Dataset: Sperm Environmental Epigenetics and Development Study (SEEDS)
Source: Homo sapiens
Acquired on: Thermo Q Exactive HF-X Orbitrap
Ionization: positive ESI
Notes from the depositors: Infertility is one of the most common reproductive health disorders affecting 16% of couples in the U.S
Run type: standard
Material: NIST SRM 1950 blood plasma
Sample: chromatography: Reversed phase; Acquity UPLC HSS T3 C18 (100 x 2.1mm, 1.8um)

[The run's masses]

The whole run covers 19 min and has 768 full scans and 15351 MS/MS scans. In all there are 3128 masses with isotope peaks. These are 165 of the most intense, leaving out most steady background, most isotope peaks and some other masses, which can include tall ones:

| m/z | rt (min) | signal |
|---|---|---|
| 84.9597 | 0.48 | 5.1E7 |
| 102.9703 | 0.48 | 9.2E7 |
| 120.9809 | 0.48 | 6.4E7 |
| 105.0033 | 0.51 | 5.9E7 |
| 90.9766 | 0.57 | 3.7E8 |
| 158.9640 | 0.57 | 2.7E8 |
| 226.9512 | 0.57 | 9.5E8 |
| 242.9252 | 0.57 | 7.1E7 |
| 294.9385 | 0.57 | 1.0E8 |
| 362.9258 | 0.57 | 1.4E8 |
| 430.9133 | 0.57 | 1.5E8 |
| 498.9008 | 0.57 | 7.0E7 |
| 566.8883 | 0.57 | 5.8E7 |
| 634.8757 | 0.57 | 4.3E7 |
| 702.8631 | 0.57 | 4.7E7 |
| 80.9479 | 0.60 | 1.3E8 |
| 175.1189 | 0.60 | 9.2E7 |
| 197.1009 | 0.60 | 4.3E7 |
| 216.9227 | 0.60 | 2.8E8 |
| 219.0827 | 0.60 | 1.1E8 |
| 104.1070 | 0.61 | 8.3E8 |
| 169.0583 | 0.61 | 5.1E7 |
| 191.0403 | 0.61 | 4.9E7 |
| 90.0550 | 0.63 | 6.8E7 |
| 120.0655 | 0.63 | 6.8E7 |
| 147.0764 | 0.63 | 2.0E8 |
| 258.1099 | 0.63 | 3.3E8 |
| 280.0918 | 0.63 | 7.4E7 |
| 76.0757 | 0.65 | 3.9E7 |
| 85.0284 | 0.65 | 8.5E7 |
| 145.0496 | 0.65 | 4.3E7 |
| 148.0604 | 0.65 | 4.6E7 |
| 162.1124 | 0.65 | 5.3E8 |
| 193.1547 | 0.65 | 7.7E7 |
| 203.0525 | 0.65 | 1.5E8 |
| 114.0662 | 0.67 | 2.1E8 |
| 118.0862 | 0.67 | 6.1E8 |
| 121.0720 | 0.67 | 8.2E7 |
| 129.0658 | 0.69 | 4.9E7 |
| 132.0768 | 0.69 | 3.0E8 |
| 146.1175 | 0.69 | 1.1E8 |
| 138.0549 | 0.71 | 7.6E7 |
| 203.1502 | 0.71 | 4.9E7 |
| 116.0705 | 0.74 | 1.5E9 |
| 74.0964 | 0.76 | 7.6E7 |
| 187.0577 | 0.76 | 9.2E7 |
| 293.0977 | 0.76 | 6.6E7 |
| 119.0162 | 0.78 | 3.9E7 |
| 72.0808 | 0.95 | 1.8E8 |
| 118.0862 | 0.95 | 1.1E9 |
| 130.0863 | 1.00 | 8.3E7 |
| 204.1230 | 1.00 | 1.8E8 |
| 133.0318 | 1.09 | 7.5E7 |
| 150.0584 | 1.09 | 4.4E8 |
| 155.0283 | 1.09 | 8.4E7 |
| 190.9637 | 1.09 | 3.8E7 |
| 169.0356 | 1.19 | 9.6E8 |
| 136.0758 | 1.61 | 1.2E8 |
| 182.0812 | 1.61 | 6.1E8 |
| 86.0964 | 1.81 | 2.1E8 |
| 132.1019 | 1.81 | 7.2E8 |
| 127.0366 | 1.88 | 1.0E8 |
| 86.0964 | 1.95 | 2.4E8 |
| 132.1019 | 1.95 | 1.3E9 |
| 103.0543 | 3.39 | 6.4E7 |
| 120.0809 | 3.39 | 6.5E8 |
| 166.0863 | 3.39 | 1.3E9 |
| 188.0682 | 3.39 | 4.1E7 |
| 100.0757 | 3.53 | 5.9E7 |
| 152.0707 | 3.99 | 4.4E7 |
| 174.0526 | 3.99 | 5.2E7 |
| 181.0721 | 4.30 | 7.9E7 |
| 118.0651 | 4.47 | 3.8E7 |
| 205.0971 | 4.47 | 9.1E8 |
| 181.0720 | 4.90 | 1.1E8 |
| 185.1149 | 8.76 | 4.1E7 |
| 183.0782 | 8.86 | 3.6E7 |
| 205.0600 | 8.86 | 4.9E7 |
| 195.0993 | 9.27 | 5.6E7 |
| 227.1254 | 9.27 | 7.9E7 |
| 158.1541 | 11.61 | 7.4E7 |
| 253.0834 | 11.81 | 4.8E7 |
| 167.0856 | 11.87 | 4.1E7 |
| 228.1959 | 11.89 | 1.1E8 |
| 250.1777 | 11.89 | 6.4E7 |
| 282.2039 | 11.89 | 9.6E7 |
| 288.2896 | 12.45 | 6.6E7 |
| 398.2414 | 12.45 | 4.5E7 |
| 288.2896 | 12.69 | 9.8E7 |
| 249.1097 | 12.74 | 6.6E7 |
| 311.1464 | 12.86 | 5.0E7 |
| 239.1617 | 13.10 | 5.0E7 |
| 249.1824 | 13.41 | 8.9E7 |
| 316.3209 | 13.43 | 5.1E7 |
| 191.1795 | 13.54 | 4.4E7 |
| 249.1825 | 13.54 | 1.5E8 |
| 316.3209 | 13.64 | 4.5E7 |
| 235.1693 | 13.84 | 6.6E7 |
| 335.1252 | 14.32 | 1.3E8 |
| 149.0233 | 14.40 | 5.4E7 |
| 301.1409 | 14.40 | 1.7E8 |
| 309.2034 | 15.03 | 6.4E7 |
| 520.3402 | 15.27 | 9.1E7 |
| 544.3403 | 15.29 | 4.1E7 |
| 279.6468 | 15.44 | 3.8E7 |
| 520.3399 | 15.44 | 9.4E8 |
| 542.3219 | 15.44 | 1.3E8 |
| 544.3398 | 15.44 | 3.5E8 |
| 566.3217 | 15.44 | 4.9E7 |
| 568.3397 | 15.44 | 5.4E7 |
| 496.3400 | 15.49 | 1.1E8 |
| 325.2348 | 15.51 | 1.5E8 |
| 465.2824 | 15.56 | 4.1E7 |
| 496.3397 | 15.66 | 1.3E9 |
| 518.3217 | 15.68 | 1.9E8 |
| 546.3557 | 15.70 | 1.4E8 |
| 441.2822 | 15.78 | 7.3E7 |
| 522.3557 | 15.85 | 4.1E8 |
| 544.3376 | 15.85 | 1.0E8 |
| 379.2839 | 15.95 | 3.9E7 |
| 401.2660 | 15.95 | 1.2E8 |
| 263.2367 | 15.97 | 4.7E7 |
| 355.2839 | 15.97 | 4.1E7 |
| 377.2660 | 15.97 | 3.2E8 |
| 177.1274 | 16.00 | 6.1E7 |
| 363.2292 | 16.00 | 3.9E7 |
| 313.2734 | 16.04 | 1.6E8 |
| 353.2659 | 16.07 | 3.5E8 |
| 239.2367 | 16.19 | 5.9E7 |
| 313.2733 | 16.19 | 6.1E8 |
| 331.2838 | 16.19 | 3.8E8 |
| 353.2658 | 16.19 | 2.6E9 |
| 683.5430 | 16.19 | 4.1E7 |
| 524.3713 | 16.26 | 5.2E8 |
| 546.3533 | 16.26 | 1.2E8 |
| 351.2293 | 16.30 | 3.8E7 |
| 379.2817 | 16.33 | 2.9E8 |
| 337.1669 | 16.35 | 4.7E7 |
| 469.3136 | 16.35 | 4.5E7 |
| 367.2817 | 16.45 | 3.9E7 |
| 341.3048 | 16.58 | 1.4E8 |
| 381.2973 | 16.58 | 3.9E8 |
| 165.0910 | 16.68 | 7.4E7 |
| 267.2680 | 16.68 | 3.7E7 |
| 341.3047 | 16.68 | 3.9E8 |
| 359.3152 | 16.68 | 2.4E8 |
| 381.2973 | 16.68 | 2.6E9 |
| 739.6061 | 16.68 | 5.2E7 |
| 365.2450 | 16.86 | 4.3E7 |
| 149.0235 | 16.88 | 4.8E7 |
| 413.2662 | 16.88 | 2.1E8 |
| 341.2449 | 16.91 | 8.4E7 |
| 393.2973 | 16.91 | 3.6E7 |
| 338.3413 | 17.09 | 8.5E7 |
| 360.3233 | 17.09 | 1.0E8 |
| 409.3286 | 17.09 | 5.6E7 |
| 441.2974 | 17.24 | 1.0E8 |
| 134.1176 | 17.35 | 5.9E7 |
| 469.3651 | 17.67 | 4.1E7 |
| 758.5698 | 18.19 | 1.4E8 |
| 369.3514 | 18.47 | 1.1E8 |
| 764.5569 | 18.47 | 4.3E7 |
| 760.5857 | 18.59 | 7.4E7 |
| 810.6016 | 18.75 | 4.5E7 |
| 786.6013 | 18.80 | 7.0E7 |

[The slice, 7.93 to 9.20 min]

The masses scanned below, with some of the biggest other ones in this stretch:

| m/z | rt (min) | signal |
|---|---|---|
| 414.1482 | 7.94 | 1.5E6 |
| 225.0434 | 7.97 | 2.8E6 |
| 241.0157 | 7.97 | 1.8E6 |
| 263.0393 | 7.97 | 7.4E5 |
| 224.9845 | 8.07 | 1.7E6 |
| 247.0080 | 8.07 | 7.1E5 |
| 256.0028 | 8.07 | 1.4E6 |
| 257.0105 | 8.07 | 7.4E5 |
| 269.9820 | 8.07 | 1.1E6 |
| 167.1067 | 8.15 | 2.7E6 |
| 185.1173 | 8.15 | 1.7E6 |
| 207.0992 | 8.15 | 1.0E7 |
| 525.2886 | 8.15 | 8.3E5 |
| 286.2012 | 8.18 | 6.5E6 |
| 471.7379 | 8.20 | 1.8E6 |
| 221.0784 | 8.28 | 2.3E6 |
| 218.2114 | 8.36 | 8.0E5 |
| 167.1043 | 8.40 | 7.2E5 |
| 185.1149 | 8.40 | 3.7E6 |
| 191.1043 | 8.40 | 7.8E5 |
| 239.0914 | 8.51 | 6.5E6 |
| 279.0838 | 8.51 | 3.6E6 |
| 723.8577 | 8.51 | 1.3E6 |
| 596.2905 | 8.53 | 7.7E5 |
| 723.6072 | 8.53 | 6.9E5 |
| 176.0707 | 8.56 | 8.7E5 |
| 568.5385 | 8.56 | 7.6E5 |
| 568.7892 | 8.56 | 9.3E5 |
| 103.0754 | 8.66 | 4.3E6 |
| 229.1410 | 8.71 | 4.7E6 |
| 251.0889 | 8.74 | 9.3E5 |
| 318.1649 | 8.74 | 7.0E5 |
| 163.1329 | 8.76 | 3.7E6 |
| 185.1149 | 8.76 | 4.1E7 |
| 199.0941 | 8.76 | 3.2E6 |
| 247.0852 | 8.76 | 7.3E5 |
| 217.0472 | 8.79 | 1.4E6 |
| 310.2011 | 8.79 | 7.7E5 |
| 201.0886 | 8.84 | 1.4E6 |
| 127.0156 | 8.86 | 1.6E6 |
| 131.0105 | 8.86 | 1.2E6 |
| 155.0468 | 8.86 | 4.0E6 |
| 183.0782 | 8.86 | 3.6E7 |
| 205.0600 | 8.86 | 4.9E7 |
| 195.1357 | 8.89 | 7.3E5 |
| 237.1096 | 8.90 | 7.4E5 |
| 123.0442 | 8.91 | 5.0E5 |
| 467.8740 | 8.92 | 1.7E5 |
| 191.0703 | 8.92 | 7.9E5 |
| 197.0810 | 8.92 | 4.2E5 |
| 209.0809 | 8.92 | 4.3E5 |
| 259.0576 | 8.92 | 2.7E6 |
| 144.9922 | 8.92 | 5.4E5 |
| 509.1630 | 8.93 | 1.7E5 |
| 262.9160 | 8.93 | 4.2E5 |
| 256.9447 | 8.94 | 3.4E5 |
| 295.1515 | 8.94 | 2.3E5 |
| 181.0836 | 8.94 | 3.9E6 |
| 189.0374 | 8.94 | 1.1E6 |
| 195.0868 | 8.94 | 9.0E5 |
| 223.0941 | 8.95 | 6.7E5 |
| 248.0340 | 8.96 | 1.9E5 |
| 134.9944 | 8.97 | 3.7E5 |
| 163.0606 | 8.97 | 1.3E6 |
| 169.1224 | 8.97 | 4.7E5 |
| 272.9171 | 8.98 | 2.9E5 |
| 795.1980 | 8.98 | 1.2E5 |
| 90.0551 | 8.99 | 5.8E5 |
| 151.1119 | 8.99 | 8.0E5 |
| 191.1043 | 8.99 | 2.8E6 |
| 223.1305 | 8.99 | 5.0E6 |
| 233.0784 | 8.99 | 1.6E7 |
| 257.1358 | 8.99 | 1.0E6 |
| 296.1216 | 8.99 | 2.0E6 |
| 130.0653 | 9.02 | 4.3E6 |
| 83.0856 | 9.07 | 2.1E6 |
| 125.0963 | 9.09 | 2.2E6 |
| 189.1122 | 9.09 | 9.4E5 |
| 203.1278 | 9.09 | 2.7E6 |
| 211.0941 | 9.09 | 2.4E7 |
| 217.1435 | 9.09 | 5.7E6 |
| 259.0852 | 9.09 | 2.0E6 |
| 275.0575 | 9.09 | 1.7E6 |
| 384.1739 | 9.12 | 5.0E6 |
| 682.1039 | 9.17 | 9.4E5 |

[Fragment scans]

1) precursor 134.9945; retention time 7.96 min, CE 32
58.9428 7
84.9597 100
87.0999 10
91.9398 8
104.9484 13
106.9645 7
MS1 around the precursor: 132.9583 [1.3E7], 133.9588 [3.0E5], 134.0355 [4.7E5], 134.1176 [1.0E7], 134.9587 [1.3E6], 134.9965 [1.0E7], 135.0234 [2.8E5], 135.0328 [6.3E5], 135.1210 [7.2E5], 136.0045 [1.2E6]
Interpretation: Reads as inorganic or metal-containing ion. Estimated probability 0.80.

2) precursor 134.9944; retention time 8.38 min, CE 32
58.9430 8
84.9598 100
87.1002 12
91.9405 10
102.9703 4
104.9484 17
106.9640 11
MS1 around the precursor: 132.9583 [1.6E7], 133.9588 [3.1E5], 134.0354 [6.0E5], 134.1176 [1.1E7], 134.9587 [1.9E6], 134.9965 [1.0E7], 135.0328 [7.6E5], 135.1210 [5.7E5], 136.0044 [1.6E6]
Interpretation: Reads as inorganic or metal-containing ion. Estimated probability 0.80.

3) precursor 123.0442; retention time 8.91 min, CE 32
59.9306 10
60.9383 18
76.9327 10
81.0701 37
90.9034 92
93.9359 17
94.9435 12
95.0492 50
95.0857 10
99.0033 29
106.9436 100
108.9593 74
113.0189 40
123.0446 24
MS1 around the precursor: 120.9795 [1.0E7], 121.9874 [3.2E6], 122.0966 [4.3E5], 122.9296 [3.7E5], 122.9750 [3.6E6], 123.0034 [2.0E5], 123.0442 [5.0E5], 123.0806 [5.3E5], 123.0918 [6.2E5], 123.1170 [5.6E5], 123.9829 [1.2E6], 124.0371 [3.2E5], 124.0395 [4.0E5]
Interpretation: Ion formula probably C7H7O2+. The call may need more than this one scan. Some main peaks are unassigned, so the spectrum may be mixed. The spectrum may be mixed.

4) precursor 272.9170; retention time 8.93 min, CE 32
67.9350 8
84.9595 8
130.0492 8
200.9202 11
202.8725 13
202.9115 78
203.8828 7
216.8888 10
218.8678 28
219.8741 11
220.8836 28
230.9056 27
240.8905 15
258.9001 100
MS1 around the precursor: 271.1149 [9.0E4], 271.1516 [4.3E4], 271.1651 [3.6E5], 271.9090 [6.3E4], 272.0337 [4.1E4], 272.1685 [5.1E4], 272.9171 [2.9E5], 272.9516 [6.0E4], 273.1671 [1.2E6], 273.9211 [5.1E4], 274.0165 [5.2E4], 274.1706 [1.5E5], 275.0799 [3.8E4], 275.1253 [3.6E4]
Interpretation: Reads as inorganic or metal-containing ion. Estimated probability 0.80. The spectrum may be mixed.

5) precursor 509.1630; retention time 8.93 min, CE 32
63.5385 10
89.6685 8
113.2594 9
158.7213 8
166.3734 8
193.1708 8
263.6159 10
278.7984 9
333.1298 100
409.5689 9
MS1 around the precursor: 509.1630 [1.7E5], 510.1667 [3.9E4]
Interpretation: Ion formula probably C22H30NaO12+.

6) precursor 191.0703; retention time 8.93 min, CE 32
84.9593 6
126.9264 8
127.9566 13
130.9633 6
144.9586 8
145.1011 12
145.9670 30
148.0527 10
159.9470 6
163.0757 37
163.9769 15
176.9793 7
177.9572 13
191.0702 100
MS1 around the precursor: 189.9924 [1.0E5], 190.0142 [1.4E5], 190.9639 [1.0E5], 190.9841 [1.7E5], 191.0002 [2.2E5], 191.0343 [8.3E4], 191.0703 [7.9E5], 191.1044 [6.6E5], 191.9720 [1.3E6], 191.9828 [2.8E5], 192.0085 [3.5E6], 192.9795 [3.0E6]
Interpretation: Ion formula probably C11H11O3+. The spectrum may be mixed.

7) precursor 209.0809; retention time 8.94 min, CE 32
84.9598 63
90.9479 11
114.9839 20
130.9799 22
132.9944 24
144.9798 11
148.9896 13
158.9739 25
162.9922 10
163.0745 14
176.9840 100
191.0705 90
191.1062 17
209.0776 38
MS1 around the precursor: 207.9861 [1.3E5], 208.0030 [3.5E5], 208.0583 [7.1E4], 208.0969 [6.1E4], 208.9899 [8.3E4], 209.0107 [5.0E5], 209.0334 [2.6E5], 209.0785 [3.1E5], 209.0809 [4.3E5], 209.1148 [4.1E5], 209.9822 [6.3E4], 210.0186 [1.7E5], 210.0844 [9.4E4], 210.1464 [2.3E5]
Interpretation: Composition C11H13O4+; not identified further. A better scan would help confirm this. Some main peaks are unassigned, so the spectrum may be mixed. The spectrum may be mixed.

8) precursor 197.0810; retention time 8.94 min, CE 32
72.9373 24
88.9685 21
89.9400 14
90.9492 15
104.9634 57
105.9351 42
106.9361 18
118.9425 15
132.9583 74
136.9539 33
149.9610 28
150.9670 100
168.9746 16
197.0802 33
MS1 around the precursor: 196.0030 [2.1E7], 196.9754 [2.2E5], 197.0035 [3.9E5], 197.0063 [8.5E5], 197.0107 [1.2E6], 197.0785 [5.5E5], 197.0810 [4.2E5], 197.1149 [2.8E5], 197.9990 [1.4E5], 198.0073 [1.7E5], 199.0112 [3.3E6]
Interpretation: Ion formula probably C10H13O4+. The call may need more than this one scan. Some main peaks are unassigned, so the spectrum may be mixed. The spectrum may be mixed.

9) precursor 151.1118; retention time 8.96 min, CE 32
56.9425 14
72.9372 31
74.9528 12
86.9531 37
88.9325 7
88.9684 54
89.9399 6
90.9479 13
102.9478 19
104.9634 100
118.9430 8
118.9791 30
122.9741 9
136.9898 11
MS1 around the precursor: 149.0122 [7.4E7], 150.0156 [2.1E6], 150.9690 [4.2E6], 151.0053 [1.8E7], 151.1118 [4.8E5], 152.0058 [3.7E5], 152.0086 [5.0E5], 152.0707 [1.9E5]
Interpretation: Ion formula probably C10H15O+. This ion alone may not settle the call. Some main peaks are unassigned, so the spectrum may be mixed. The spectrum may be mixed.

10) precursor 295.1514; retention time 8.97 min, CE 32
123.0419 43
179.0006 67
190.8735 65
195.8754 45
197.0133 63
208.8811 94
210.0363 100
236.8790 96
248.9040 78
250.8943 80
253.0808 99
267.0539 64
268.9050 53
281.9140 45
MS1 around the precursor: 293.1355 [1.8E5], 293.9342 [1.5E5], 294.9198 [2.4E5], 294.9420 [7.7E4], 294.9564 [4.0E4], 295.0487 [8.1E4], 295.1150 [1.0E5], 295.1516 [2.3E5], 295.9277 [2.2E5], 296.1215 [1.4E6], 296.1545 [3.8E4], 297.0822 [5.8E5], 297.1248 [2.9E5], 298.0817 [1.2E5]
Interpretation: Reads as inorganic or metal-containing ion. A better scan would help confirm this. Estimated probability 0.78. The spectrum may be mixed.

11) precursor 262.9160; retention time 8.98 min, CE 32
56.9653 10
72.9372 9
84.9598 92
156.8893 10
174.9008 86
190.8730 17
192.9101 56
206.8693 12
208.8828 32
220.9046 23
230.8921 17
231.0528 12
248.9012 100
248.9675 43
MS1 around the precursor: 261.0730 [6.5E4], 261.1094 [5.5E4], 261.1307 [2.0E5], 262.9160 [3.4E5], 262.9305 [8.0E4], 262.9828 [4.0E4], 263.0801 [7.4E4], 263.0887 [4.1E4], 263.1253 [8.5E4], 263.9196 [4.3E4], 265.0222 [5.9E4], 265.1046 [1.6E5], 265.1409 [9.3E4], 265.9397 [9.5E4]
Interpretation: Reads as inorganic or metal-containing ion. Estimated probability 0.80.

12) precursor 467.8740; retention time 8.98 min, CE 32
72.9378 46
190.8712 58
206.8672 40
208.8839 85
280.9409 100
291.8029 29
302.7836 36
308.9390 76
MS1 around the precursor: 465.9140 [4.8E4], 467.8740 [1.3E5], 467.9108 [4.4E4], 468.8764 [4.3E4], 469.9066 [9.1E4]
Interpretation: Reads as inorganic or metal-containing ion. Estimated probability 0.80.

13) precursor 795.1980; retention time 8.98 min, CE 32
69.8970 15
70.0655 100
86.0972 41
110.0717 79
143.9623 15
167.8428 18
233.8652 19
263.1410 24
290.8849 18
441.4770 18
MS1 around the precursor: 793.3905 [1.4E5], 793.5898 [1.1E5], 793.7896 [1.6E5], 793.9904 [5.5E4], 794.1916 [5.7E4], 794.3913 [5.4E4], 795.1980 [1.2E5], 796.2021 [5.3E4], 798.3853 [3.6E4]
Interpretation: Fragments with one fitting formula: 110.0717 C5H8N3+, 70.0655 C4H8N+. Commonly read as 110.0717 (histidine immonium), 70.0655 (proline immonium), though other structures fit. Formula: undetermined. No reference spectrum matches.

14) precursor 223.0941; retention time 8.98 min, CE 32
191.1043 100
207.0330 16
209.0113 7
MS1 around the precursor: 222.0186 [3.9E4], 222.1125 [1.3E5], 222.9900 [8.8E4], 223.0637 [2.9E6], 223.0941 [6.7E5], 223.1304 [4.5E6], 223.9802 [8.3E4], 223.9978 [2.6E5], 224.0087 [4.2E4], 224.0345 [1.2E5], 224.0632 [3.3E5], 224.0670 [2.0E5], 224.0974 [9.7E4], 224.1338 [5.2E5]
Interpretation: Ion formula probably C10H16NaO4+. The spectrum may be mixed.

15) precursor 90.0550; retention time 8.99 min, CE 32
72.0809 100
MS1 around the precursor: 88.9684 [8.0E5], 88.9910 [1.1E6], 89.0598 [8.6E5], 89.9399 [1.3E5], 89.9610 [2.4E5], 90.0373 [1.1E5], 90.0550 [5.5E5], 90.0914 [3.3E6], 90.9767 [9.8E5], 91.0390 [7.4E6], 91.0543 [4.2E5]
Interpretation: Ion formula probably C3H8NO2+. Some main peaks are unassigned, so the spectrum may be mixed. The spectrum may be mixed.

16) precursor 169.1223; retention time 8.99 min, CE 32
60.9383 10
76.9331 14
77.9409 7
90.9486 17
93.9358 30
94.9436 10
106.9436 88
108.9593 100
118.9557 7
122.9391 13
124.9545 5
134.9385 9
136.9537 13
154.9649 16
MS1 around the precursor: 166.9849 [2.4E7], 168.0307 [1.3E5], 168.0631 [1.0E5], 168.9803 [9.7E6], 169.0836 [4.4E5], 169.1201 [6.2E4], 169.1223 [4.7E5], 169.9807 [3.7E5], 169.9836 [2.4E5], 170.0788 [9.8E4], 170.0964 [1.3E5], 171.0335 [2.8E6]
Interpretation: C10H17O2+; most likely C10H16O2 as [M+H]+. No structure assigned. Some main peaks are unassigned, so the spectrum may be mixed. The spectrum may be mixed.

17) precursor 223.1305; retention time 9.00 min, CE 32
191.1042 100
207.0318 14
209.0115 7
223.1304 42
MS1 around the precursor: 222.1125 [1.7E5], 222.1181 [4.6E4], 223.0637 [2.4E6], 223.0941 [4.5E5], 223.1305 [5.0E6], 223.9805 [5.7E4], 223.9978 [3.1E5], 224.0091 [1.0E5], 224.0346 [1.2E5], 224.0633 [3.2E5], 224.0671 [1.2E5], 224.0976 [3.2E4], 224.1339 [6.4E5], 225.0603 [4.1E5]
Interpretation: C11H20NaO3+; most likely C11H20O3 as [M+Na]+. No structure assigned. Estimated probability 0.80.
Fragment ions:
  223.1304 C11H20NaO3+ precursor
  191.1042 C10H16NaO2+ (CH4O lost)

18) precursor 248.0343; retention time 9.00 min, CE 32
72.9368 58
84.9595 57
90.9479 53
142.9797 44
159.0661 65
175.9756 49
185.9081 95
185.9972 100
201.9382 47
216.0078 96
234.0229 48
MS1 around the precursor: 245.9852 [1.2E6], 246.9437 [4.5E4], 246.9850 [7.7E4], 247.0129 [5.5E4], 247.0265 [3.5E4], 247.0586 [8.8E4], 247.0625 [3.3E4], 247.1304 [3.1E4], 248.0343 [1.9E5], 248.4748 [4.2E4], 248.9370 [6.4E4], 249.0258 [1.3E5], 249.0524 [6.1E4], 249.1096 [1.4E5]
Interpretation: Reads as inorganic or metal-containing ion. Estimated probability 0.80.

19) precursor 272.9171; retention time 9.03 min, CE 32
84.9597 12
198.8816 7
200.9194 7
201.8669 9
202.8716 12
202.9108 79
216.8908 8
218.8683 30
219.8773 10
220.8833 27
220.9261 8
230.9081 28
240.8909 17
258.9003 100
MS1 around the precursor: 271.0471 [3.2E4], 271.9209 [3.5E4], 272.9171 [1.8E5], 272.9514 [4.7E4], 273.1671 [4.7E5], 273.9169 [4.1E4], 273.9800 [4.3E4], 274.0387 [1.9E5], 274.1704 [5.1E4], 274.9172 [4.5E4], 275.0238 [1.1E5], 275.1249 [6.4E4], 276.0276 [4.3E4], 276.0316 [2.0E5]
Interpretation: Reads as inorganic or metal-containing ion. Estimated probability 0.80. The spectrum may be mixed.

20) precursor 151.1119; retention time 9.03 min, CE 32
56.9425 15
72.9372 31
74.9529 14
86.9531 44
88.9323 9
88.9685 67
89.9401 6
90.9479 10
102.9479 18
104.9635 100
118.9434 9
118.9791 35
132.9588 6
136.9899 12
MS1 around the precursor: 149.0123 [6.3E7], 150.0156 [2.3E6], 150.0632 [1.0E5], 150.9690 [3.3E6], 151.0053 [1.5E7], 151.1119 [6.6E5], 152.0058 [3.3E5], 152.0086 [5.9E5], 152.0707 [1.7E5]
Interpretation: Ion formula probably C10H15O+. The call may need more than this one scan. Some main peaks are unassigned, so the spectrum may be mixed. The spectrum may be mixed.

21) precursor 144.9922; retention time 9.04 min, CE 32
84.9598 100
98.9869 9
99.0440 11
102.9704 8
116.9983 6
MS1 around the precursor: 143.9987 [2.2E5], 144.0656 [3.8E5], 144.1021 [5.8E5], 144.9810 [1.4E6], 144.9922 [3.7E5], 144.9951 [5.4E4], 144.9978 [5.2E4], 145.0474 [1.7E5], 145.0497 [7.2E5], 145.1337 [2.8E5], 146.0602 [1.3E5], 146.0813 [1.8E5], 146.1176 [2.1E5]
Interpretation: Reads as inorganic or metal-containing ion. A better scan would help confirm this. Estimated probability 0.78. The spectrum may be mixed.

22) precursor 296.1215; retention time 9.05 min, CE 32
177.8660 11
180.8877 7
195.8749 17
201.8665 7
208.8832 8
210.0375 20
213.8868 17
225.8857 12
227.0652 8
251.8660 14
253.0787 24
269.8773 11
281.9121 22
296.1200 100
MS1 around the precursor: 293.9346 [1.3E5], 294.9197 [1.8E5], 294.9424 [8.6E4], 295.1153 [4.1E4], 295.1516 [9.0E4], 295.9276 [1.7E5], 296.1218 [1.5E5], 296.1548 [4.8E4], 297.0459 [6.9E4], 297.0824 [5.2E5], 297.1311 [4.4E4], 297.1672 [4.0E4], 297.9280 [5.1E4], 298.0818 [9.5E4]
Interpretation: c1ccc2c(c1)N=C(N1CCNCC1)c1ccccc1S2 or a close isomer (C17H17N3S, [M+H]+). The spectrum may be mixed.

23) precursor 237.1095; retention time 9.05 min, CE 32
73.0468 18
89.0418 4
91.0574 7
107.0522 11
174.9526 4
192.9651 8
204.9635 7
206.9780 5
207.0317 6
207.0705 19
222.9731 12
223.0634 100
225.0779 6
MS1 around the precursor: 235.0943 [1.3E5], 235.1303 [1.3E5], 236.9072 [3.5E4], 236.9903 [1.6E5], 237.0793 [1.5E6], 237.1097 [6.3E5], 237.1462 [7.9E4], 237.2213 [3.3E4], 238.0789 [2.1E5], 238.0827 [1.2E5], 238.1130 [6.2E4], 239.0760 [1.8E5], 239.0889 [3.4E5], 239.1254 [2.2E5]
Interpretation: Reads as siloxane background ion. Estimated probability 0.95. The spectrum may be mixed.

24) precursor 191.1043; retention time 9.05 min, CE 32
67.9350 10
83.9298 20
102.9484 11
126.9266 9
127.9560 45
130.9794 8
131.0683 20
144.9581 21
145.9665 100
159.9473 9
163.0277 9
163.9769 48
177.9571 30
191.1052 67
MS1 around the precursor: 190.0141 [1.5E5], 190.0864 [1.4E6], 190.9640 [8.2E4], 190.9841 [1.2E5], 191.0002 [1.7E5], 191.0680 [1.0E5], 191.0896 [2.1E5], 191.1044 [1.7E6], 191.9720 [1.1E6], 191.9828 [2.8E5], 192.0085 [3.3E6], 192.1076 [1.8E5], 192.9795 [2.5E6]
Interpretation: Comes out with scan 16, and together they fit one molecule, C10H16O2, as [M+H]+ there and [M+Na]+ here. Going by this scan only: Reads as inorganic or metal-containing ion. Estimated probability 0.80.

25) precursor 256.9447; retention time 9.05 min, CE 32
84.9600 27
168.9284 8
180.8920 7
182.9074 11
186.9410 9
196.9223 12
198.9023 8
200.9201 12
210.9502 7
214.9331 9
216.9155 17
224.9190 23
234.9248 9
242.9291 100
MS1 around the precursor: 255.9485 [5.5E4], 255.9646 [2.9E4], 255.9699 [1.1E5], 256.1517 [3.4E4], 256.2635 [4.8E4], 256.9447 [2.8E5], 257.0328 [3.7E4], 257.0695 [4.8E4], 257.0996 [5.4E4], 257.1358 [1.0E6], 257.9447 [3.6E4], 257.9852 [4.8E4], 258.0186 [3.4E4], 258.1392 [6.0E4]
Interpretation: Reads as inorganic or metal-containing ion. Estimated probability 0.80. The spectrum may be mixed.

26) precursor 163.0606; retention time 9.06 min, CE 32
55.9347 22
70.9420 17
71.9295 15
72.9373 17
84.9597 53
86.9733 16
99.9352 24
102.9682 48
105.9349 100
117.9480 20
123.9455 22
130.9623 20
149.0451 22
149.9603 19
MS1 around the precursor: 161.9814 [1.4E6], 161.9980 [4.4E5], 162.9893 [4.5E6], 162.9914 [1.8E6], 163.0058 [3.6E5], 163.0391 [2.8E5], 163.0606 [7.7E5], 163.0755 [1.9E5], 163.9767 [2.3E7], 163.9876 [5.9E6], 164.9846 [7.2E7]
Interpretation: Reads as inorganic or metal-containing ion. Estimated probability 0.80. The spectrum may be mixed.

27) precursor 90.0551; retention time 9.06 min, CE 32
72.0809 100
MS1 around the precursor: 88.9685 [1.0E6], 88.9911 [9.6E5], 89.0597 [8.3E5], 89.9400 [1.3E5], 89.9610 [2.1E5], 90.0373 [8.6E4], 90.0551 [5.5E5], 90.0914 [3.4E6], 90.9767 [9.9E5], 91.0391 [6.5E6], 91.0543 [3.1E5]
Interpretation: Ion formula probably C3H8NO2+. Some main peaks are unassigned, so the spectrum may be mixed. The spectrum may be mixed.

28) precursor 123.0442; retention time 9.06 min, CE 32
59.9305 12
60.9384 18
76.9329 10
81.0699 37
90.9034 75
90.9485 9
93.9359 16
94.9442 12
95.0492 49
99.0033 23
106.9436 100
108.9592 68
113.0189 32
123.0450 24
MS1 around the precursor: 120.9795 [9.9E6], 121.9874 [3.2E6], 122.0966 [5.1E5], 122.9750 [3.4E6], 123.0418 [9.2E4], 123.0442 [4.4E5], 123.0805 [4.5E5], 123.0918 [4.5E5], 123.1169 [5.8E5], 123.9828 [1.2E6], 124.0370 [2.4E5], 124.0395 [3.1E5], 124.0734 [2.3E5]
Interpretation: Ion formula probably C7H7O2+. Possibly formed in the source. Some main peaks are unassigned, so the spectrum may be mixed. The spectrum may be mixed.

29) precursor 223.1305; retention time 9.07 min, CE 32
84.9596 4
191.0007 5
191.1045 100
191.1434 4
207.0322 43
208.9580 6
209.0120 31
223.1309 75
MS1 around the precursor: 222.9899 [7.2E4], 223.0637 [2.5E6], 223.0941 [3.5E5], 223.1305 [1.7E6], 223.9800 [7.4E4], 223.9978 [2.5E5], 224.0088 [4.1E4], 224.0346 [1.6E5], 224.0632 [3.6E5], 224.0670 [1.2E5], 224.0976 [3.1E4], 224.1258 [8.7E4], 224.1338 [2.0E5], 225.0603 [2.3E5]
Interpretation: C11H20NaO3+; most likely C11H20O3 as [M+Na]+. No structure assigned. Estimated probability 0.80. The spectrum may be mixed.
Fragment ions:
  223.1309 C11H20NaO3+ precursor
  191.1045 C10H16NaO2+ (CH4O lost)

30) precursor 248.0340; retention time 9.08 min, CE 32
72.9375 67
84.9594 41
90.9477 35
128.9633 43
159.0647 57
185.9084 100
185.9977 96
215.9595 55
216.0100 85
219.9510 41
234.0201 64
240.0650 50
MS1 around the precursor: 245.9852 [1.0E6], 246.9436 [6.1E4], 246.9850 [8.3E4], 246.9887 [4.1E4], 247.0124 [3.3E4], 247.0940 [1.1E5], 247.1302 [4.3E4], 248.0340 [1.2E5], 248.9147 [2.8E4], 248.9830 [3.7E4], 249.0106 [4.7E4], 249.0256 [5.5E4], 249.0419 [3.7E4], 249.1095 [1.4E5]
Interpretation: Reads as inorganic or metal-containing ion. Estimated probability 0.80.

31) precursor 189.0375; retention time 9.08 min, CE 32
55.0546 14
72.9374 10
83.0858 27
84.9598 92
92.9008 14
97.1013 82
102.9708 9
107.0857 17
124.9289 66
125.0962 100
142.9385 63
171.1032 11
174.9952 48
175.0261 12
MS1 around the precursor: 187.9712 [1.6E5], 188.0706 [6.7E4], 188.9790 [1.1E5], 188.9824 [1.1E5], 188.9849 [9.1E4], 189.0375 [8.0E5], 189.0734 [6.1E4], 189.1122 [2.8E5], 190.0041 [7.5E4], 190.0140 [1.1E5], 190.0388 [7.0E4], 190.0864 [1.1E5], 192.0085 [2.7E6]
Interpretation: Reads as inorganic or metal-containing ion. Estimated probability 0.80. The spectrum may be mixed.

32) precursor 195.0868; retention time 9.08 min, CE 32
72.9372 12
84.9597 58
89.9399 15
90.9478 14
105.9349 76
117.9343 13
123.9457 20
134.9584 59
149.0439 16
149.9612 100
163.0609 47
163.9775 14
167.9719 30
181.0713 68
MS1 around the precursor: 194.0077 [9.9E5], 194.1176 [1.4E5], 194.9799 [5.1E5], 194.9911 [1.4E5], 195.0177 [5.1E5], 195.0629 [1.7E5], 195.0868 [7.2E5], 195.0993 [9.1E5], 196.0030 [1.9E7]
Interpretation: Ion formula probably C7H15O6+. Possibly formed in the source. Some main peaks are unassigned, so the spectrum may be mixed. The spectrum may be mixed.

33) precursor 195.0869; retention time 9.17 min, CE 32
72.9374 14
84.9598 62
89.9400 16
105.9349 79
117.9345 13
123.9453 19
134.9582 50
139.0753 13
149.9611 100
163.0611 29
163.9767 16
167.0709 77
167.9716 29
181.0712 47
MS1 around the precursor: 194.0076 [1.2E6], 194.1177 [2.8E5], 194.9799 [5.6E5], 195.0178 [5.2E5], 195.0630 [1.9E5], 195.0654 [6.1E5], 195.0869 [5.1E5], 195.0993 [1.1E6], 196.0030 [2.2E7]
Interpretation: Ion formula probably C7H15O6+. Possibly formed in the source. Some main peaks are unassigned, so the spectrum may be mixed. The spectrum may be mixed.

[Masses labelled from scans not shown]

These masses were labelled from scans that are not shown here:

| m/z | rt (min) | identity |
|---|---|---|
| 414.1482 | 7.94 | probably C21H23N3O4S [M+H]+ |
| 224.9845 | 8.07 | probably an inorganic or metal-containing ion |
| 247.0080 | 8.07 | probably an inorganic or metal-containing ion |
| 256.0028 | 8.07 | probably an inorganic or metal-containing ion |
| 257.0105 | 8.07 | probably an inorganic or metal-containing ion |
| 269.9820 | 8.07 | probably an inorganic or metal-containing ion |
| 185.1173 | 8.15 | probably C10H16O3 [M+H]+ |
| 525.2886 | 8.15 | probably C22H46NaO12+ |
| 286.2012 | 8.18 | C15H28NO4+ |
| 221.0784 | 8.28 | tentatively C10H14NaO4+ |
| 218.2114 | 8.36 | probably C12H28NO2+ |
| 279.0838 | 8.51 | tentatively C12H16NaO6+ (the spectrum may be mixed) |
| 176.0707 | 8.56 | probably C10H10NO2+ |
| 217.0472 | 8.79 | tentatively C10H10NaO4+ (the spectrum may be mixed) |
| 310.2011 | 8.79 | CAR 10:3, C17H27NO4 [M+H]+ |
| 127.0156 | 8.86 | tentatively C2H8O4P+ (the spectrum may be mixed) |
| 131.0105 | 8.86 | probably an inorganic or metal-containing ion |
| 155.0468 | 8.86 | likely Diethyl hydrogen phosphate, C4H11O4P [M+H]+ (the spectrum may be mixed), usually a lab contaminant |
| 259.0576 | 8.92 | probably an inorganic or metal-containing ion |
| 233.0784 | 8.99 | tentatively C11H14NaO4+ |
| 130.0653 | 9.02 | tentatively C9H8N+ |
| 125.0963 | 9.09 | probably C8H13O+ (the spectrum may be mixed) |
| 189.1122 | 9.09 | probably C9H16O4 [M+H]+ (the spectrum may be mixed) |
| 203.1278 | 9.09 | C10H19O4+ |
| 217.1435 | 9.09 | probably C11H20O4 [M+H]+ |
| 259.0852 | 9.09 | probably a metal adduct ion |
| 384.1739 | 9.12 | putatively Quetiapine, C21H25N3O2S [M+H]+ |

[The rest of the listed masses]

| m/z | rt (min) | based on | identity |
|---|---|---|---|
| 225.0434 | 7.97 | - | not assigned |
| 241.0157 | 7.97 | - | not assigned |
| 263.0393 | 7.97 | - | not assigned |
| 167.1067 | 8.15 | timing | probably [M+H-H2O]+ of the molecule that gives 185.1173 (C10H16O3) |
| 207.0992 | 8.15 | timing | probably [M+Na]+ of the molecule that gives 185.1173 (C10H16O3) |
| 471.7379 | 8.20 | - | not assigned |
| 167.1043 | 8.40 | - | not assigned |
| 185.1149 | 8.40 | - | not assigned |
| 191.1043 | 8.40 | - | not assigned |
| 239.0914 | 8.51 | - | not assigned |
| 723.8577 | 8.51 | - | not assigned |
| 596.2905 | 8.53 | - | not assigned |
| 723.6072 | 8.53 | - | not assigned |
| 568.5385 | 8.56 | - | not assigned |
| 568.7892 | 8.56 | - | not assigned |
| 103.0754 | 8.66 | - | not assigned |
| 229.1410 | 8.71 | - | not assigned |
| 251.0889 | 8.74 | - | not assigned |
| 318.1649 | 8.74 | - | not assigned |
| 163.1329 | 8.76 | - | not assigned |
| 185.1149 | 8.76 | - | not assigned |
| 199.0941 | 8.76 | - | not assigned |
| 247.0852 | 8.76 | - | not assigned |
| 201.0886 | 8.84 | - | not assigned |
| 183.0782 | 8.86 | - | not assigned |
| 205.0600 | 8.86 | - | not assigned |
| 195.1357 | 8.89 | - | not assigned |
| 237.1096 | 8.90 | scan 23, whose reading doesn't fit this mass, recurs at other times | not assigned (perhaps background, or a peak's tail) |
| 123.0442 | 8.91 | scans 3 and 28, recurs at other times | tentatively C7H7O2+ (the spectrum may be mixed) (perhaps background, or a peak's tail) |
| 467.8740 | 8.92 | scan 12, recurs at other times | probably an inorganic or metal-containing ion (perhaps background, or a peak's tail) |
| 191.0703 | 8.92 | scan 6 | tentatively C11H11O3+ (the spectrum may be mixed) |
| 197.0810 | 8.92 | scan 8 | tentatively C10H13O4+ (the spectrum may be mixed) |
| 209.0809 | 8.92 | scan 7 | probably C11H13O4+ (the spectrum may be mixed) |
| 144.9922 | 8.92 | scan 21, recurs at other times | probably an inorganic or metal-containing ion (perhaps background, or a peak's tail) |
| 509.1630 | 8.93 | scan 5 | tentatively C22H30NaO12+ |
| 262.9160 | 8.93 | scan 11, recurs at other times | probably an inorganic or metal-containing ion (perhaps background, or a peak's tail) |
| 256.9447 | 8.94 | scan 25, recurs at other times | probably an inorganic or metal-containing ion (perhaps background, or a peak's tail) |
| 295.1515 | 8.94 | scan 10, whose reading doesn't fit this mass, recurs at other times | not assigned (perhaps background, or a peak's tail) |
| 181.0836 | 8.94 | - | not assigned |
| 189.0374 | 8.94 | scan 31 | probably an inorganic or metal-containing ion |
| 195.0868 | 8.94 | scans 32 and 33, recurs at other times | tentatively C7H15O6+ (the spectrum may be mixed) (perhaps background, or a peak's tail) |
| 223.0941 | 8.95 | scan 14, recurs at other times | tentatively C10H16NaO4+ (the spectrum may be mixed) (perhaps background, or a peak's tail) |
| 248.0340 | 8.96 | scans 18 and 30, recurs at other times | probably an inorganic or metal-containing ion (perhaps background, or a peak's tail) |
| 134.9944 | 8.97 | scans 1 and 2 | probably an inorganic or metal-containing ion |
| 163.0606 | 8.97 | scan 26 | probably an inorganic or metal-containing ion |
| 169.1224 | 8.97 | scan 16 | probably C10H16O2 [M+H]+ (the spectrum may be mixed) |
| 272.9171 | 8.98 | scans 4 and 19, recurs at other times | probably an inorganic or metal-containing ion (perhaps background, or a peak's tail) |
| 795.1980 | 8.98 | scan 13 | not assigned |
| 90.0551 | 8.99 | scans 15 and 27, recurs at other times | tentatively C3H8NO2+ (the spectrum may be mixed) (perhaps background, or a peak's tail) |
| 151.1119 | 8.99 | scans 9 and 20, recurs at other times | tentatively C10H15O+ (the spectrum may be mixed) (perhaps background, or a peak's tail) |
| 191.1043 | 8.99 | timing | probably [M+Na]+ of the molecule that gives 169.1224 (C10H16O2) |
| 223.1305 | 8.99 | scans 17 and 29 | probably C11H20O3 [M+Na]+ |
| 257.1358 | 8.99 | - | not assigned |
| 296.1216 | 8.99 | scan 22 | likely c1ccc2c(c1)N=C(N1CCNCC1)c1ccccc1S2 or an isomer, C17H17N3S [M+H]+ (the spectrum may be mixed) |
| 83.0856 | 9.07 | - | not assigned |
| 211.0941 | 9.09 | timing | probably [M+Na]+ of the molecule that gives 189.1122 (C9H16O4) |
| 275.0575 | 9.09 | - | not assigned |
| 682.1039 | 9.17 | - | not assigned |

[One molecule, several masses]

- At 8.15 min, 3 masses probably come from one molecule, C10H16O3: 185.1173 [M+H]+, 207.0992 [M+Na]+ and 167.1067 [M+H-H2O]+.
- At 8.97 min, 2 masses probably come from one molecule, C10H16O2: 169.1224 [M+H]+ and 191.1043 [M+Na]+.
- At 9.09 min, 2 masses probably come from one molecule, C9H16O4: 189.1122 [M+H]+ and 211.0941 [M+Na]+.